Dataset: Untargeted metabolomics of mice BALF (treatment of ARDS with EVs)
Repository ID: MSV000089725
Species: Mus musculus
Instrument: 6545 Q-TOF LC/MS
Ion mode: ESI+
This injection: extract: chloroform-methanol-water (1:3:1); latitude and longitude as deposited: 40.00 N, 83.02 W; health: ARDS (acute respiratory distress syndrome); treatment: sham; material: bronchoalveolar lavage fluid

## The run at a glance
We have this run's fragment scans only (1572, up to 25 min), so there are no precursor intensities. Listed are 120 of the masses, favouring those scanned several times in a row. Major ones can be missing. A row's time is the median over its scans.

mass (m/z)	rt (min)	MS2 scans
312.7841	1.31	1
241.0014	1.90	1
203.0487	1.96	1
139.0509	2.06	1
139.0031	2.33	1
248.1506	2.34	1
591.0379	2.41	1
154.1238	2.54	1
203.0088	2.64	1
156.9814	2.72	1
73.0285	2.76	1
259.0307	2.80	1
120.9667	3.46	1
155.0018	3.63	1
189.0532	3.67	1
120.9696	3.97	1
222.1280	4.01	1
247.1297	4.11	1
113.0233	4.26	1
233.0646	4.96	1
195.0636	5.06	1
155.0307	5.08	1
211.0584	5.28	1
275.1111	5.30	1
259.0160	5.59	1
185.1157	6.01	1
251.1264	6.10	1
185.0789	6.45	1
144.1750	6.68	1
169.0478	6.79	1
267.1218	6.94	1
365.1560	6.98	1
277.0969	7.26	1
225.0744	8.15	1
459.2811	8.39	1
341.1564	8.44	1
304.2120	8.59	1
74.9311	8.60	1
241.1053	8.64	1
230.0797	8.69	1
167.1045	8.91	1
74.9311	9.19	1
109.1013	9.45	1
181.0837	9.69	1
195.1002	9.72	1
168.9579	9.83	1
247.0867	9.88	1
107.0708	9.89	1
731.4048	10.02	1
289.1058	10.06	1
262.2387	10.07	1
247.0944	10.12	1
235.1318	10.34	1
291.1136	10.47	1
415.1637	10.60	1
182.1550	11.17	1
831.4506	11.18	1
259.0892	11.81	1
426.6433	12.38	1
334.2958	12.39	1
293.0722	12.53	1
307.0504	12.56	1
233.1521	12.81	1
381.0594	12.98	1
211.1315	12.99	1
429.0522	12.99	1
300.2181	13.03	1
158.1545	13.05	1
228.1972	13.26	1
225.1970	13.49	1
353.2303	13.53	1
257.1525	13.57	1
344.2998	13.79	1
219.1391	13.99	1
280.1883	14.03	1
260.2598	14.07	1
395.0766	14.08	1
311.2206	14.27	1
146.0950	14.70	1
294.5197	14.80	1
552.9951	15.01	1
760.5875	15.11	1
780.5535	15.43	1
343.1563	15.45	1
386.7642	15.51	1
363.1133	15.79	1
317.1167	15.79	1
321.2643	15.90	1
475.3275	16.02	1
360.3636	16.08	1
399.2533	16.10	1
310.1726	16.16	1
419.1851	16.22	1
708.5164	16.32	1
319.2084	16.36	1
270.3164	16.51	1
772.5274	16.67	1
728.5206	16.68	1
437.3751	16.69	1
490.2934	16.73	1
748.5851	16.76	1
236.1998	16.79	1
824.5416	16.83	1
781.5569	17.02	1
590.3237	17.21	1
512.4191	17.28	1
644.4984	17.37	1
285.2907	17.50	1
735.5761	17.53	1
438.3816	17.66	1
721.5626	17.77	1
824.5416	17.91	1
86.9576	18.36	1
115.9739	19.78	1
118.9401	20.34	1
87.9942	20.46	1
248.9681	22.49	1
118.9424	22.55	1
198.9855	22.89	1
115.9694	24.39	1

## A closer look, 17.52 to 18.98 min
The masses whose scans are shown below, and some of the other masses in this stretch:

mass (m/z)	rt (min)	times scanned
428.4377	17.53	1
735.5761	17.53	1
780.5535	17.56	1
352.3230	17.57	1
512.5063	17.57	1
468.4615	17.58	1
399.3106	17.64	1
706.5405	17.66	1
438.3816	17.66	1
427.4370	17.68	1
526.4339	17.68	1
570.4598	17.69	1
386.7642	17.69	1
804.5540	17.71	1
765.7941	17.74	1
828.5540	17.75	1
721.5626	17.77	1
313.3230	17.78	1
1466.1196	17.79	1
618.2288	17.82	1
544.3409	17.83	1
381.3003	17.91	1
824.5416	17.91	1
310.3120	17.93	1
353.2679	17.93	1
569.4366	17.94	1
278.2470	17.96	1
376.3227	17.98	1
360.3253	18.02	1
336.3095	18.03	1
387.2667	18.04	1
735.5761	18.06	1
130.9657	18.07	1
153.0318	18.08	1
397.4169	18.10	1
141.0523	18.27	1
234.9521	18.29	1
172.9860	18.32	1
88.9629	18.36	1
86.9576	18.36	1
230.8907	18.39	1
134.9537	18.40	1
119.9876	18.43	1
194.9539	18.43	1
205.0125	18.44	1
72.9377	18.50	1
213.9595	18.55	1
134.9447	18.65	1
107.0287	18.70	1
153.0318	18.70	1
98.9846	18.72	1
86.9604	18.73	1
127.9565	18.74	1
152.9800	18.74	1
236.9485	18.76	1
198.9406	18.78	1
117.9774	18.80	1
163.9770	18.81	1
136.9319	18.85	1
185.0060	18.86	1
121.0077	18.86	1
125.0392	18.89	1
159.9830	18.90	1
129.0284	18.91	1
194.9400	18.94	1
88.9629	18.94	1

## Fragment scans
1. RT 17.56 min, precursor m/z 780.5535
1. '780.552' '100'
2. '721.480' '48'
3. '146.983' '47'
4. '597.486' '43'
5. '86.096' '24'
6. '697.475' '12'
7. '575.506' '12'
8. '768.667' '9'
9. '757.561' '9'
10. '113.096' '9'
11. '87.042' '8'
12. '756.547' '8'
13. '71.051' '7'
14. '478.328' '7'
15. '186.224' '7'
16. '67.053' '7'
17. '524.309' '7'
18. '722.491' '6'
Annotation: Probably PC 34:2, C42H80NO8P, as [M+Na]+. Estimated probability 0.75.
Peak assignments:
- 780.552 = C42H80NNaO8P+ (precursor)
- 757.561 = C42H80NO8P+•
- 722.491 = C39H72NaO8P+•
- 721.480 = C39H71NaO8P+ loss of C3H9N
- 697.475 = C37H71NaO8P+ loss of C5H9N
- 524.309 = C26H48NNaO6P+
- 146.983 = C2H5NaO4P+
- 113.096 = C7H13O+
- 86.096 = C5H12N+

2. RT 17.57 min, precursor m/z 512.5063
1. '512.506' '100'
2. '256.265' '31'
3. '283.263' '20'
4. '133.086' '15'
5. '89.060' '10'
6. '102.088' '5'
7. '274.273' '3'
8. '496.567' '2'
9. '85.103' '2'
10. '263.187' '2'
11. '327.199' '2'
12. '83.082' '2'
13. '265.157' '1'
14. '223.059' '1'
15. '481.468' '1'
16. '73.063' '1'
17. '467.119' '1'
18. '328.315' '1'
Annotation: Ion formula probably C32H66NO3+. A better scan would help confirm this. Estimated probability 0.85.
Peak assignments:
- 512.506 = C32H66NO3+ (precursor)
- 283.263 = C18H35O2+
- 256.265 = C16H34NO+

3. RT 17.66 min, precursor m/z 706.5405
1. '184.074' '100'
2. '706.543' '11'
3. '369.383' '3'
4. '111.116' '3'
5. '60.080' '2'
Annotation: Fragments are those of a phosphatidylcholine. Mass fits PC 30:0, C38H76NO8P, as [M+H]+.
Peak assignments:
- 706.543 = C38H77NO8P+ (precursor)
- 184.074 = C5H15NO4P+

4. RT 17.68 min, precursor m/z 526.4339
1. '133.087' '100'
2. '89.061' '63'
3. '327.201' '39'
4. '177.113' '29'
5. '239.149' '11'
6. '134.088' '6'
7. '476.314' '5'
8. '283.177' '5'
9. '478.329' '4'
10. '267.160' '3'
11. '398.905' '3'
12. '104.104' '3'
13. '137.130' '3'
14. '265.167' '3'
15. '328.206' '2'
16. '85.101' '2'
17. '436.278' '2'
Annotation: C27H60NO8+; most likely C27H56O8 as [M+NH4]+. No structure assigned. Estimated probability 0.97. Likely class: Organooxygen compounds.
Structure candidates for C27H56O8 [M+NH4]+, most likely first:
- CCCCCCCCCCCCCOCCOCCOCCOCCOCCOCCOCCO 19%
- CCCCCCCCCCCC(C)OCCOCCOCCOCCOCCOCCOCCO (in silico) 10%
- not listed 71%
Peak assignments:
- 327.201 = C14H31O8+ loss of C13H29N
- 283.177 = C12H27O7+
- 239.149 = C10H23O6+

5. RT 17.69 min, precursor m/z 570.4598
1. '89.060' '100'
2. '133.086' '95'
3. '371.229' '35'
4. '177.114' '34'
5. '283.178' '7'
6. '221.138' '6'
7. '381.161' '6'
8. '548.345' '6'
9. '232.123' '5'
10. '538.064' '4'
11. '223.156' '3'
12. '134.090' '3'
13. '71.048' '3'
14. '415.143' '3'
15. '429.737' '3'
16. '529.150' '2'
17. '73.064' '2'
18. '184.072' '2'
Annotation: C29H64NO9+; most likely C29H60O9 as [M+NH4]+. No structure assigned. Estimated probability 0.94. Likely class: Organooxygen compounds.
Structure candidates for C29H60O9 [M+NH4]+, most likely first:
- CCCCCCCCCCCC(C)OCCOCCOCCOCCOCCOCCOCCOCCO 26%
- CCCCCCCCCCCCCOCCOCCOCCOCCOCCOCCOCCOCCO 14%
- CCCCCCCCCCC(CC)OCCOCCOCCOCCOCCOCCOCCOCCO (in silico) 4%
- CCCCCCC(CCCCCC)OCCOCCOCCOCCOCCOCCOCCOCCO (in silico) 3%
- not listed 53%
Peak assignments:
- 371.229 = C16H35O9+ loss of C13H29N
- 221.138 = C10H21O5+
- 133.086 = C6H13O3+
- 89.060 = C4H9O2+

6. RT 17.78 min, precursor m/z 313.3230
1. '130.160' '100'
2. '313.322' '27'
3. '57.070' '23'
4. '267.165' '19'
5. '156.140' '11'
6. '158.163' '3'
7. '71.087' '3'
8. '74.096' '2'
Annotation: C19H41N2O+; most likely C19H40N2O as [M+H]+. No structure assigned. Estimated probability 0.97. Likely class: Organic carbonic acids and derivatives.
Structure candidates for C19H40N2O [M+H]+, most likely first:
- 1,1-dibutyl-3-decylurea, CCCCCCCCCCNC(=O)N(CCCC)CCCC 28%
- not listed 72%
Peak assignments:
- 313.322 = C19H41N2O+ (precursor)
- 130.160 = C8H20N+ loss of C11H21NO
- 57.070 = C4H9+

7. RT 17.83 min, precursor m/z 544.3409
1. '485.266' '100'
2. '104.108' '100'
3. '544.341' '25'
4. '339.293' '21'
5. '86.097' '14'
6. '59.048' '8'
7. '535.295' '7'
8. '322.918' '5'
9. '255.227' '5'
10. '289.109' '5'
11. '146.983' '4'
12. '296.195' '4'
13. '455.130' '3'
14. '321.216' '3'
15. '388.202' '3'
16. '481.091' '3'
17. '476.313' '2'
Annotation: C26H52NNaO7P+; most likely C26H52NO7P as [M+Na]+. No structure assigned. Estimated probability 0.96. Likely class: Glycerophospholipids.
Peak assignments:
- 544.341 = C26H52NNaO7P+ (precursor)
- 485.266 = C23H43NaO7P+ loss of C3H9N
- 146.983 = C2H5NaO4P+
- 104.108 = C5H14NO+
- 86.097 = C5H12N+

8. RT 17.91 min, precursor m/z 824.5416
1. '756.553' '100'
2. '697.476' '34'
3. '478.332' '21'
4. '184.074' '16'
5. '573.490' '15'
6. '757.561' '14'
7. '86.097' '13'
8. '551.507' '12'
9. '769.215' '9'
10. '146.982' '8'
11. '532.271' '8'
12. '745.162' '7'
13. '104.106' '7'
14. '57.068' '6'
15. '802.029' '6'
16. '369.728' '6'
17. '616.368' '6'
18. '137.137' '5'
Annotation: No formula scored well. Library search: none.

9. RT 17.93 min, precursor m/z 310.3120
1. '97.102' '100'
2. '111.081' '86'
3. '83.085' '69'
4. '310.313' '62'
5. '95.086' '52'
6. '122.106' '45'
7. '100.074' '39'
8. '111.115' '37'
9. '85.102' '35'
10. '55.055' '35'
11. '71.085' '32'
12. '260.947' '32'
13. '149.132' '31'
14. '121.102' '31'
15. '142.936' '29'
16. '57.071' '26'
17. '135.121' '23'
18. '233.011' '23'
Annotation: The ion is C20H40NO+. Estimated probability 0.98.
Peak assignments:
- 310.313 = C20H40NO+ (precursor)
- 149.132 = C11H17+
- 121.102 = C9H13+
- 111.081 = C7H11O+ loss of C13H29N
- 97.102 = C7H13+
- 95.086 = C7H11+
- 85.102 = C6H13+
- 83.085 = C6H11+
- 71.085 = C5H11+
- 55.055 = C4H7+

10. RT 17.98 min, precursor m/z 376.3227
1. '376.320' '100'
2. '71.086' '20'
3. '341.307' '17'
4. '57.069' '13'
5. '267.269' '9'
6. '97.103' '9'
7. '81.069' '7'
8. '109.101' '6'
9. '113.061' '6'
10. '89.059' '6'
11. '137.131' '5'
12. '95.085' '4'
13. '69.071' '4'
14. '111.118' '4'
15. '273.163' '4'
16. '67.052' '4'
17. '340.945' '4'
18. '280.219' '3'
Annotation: Ion formula probably C24H42NO2+. Estimated probability 0.68.
Peak assignments:
- 376.320 = C24H42NO2+ (precursor)
- 341.307 = C24H39N+•
- 280.219 = C21H28+•
- 267.269 = C18H35O+ loss of C6H7NO
- 113.061 = C6H9O2+
- 111.118 = C8H15+
- 109.101 = C8H13+
- 95.085 = C7H11+
- 81.069 = C6H9+
- 71.086 = C5H11+
- 69.071 = C5H9+
- 57.069 = C4H9+

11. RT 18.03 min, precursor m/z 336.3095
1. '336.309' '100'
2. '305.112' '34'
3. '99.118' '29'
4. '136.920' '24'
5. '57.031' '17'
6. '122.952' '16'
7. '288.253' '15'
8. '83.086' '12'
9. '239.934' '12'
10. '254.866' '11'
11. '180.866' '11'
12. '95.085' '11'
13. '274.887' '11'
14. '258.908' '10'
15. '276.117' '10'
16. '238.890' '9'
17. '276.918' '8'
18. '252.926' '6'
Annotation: No formula scored well. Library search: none.

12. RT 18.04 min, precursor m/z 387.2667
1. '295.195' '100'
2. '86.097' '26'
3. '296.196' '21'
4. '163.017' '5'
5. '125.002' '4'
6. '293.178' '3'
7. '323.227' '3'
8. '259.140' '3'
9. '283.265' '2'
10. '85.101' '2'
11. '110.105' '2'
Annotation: Candidate ion formulas, none certain: C23H35N2O3+, score 0.32. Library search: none.

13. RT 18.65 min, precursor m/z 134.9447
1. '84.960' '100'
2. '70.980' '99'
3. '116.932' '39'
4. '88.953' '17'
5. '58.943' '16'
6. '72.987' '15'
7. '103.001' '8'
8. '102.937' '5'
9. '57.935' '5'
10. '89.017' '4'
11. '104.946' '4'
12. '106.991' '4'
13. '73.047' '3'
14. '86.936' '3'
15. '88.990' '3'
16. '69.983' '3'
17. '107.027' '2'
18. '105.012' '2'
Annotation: Reads as inorganic or metal-containing ion. Estimated probability 0.80.

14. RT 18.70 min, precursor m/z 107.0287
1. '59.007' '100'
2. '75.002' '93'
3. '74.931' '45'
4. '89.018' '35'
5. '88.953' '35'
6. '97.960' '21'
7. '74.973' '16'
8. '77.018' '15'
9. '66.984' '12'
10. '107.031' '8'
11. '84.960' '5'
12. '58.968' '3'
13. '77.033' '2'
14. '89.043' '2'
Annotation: Precursor loses H2O to 89.018, CH2O to 77.018, CH4O to 75.002. No formula scored well. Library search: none.

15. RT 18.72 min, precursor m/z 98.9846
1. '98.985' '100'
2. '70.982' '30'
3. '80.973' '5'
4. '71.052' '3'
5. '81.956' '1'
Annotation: Reads as inorganic or metal-containing ion. Estimated probability 0.80.

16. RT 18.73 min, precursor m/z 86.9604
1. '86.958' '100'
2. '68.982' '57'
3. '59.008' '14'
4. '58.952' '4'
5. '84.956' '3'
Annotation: Reads as inorganic or metal-containing ion. Estimated probability 0.80.

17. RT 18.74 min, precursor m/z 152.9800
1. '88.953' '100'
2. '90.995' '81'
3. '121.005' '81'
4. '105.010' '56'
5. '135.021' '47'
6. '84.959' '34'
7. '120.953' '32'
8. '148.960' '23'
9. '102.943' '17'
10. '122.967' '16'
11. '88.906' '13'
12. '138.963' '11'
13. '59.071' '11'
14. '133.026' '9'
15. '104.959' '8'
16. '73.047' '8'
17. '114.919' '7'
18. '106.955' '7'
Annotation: Reads as inorganic or metal-containing ion. A better scan would help confirm this. Estimated probability 0.74.

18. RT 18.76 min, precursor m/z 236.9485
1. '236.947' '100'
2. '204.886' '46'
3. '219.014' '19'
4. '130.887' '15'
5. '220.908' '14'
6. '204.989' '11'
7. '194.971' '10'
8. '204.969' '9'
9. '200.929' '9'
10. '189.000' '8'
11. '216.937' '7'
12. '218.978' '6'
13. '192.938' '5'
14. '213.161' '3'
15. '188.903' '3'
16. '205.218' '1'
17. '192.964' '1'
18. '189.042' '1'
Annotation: Ion formula probably C6H3Cl2N2O4+. A better scan would help confirm this.

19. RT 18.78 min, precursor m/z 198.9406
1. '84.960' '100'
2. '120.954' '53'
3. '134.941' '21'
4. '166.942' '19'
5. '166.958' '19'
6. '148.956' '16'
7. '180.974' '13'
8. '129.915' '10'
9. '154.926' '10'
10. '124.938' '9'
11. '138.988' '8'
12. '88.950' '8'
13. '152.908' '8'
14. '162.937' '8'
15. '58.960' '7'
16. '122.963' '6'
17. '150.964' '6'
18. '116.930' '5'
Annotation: Reads as inorganic or metal-containing ion. Estimated probability 0.80.

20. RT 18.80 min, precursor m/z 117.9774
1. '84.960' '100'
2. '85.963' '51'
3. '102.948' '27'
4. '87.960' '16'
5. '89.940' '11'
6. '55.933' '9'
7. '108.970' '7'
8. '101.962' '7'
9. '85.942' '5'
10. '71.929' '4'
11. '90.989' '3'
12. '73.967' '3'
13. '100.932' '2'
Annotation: Reads as inorganic or metal-containing ion. Estimated probability 0.80.

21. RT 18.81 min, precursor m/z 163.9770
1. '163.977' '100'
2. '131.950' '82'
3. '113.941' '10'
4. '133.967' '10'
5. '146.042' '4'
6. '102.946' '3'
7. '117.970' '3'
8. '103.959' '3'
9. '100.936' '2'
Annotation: Reads as inorganic or metal-containing ion. Estimated probability 0.80.

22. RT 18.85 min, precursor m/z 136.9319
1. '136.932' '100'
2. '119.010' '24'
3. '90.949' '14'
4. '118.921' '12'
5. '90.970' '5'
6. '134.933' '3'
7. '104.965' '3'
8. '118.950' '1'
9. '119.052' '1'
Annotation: Reads as inorganic or metal-containing ion. A better scan would help confirm this. Estimated probability 0.78.

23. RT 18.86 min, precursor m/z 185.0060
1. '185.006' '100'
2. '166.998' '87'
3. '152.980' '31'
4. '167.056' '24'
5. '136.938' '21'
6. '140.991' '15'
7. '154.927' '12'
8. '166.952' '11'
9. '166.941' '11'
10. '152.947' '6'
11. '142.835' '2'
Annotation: Ion formula probably C5H6NaO6+. Another ion of the same compound would help confirm this.

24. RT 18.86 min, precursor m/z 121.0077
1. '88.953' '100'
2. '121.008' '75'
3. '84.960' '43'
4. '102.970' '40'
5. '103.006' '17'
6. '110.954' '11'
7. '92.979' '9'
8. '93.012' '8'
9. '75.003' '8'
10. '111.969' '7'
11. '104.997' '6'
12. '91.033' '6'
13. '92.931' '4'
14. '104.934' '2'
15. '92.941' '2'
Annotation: Reads as inorganic or metal-containing ion. Estimated probability 0.80.

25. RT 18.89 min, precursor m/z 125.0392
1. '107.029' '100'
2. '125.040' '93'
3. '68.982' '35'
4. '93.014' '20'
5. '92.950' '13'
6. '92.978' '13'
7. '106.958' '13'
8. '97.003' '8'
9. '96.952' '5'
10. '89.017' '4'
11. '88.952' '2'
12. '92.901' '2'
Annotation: Reads as aluminium adduct ion (AlC2H10O4+). Estimated probability 0.79.

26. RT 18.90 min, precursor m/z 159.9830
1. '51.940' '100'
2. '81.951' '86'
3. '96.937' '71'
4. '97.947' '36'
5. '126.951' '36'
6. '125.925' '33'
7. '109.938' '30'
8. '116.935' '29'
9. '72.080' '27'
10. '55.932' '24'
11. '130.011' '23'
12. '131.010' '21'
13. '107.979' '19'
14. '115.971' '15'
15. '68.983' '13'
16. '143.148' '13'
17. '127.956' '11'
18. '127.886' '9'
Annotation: Ion formula probably C2H7ClNO3S+. A better scan would help confirm this. Much of the strong signal is not assigned to this ion.

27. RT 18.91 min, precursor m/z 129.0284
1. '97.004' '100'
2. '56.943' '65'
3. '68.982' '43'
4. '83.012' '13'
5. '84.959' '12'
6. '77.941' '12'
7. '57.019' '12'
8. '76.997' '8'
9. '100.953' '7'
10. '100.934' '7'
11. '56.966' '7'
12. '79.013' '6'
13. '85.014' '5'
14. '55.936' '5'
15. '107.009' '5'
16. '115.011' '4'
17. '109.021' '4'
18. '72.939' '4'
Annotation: Reads as inorganic or metal-containing ion. A better scan would help confirm this. Estimated probability 0.76.

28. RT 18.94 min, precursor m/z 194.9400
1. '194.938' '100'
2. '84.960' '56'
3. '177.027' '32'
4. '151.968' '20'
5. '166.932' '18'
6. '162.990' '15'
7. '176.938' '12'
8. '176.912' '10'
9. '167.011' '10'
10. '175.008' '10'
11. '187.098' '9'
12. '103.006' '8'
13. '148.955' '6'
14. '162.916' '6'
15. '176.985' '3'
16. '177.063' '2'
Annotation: Reads as inorganic or metal-containing ion. A better scan would help confirm this. Estimated probability 0.77.

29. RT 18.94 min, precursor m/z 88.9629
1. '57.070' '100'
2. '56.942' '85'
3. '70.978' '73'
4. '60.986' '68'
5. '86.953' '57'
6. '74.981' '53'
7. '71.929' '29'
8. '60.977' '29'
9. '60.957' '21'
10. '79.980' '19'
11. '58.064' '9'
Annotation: Reads as inorganic or metal-containing ion. A better scan would help confirm this. Estimated probability 0.69.

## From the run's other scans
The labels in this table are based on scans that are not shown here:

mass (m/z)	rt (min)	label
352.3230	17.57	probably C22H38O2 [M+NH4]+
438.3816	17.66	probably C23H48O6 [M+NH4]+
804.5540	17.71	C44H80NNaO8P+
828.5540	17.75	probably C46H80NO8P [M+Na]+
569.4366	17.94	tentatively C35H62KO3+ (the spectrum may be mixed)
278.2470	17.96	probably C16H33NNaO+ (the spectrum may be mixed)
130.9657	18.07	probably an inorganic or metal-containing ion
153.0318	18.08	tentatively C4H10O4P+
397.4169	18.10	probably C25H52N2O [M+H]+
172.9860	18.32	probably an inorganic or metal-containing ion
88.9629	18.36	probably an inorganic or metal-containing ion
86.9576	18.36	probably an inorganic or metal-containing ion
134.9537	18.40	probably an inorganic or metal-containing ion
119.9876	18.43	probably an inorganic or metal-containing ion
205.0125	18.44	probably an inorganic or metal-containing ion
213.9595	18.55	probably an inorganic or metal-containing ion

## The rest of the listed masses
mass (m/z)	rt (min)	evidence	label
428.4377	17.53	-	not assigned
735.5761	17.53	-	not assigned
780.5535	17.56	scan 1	likely PC 34:2, C42H80NO8P [M+Na]+
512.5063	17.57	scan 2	tentatively C32H66NO3+
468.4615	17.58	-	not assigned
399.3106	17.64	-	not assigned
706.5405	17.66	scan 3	PC 30:0, C38H76NO8P [M+H]+
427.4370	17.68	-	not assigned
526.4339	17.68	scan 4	probably C27H56O8 [M+NH4]+
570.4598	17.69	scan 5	probably C29H60O9 [M+NH4]+
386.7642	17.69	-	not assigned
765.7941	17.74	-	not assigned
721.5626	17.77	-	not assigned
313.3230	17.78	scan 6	probably C19H40N2O [M+H]+
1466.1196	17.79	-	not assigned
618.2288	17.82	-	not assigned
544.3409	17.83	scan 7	probably C26H52NO7P [M+Na]+
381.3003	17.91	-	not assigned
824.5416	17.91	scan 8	not assigned
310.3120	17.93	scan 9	C20H40NO+
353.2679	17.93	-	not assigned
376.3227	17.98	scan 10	tentatively C24H42NO2+
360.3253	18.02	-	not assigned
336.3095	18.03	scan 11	not assigned
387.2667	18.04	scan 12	not assigned
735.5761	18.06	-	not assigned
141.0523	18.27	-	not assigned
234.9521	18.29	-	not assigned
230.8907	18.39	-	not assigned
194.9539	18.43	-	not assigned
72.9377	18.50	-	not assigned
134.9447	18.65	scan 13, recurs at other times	probably an inorganic or metal-containing ion (perhaps background, or a peak's tail)
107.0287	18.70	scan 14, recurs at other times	not assigned (perhaps background, or a peak's tail)
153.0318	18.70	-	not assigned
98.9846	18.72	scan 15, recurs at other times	probably an inorganic or metal-containing ion (perhaps background, or a peak's tail)
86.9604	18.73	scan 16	probably an inorganic or metal-containing ion
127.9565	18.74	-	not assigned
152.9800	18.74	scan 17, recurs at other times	probably an inorganic or metal-containing ion (perhaps background, or a peak's tail)
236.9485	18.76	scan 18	tentatively C6H3Cl2N2O4+
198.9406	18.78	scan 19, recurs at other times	probably an inorganic or metal-containing ion (perhaps background, or a peak's tail)
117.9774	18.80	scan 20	probably an inorganic or metal-containing ion
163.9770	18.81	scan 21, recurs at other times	probably an inorganic or metal-containing ion (perhaps background, or a peak's tail)
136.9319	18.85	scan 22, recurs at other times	probably an inorganic or metal-containing ion (perhaps background, or a peak's tail)
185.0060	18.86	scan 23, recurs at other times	tentatively C5H6NaO6+ (perhaps background, or a peak's tail)
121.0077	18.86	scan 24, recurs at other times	probably an inorganic or metal-containing ion (perhaps background, or a peak's tail)
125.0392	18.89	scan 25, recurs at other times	probably an aluminium adduct ion (perhaps background, or a peak's tail)
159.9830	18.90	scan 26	tentatively C2H7ClNO3S+ (the spectrum may be mixed)
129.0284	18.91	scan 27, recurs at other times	probably an inorganic or metal-containing ion (perhaps background, or a peak's tail)
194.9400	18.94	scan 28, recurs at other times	probably an inorganic or metal-containing ion (perhaps background, or a peak's tail)
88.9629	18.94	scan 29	probably an inorganic or metal-containing ion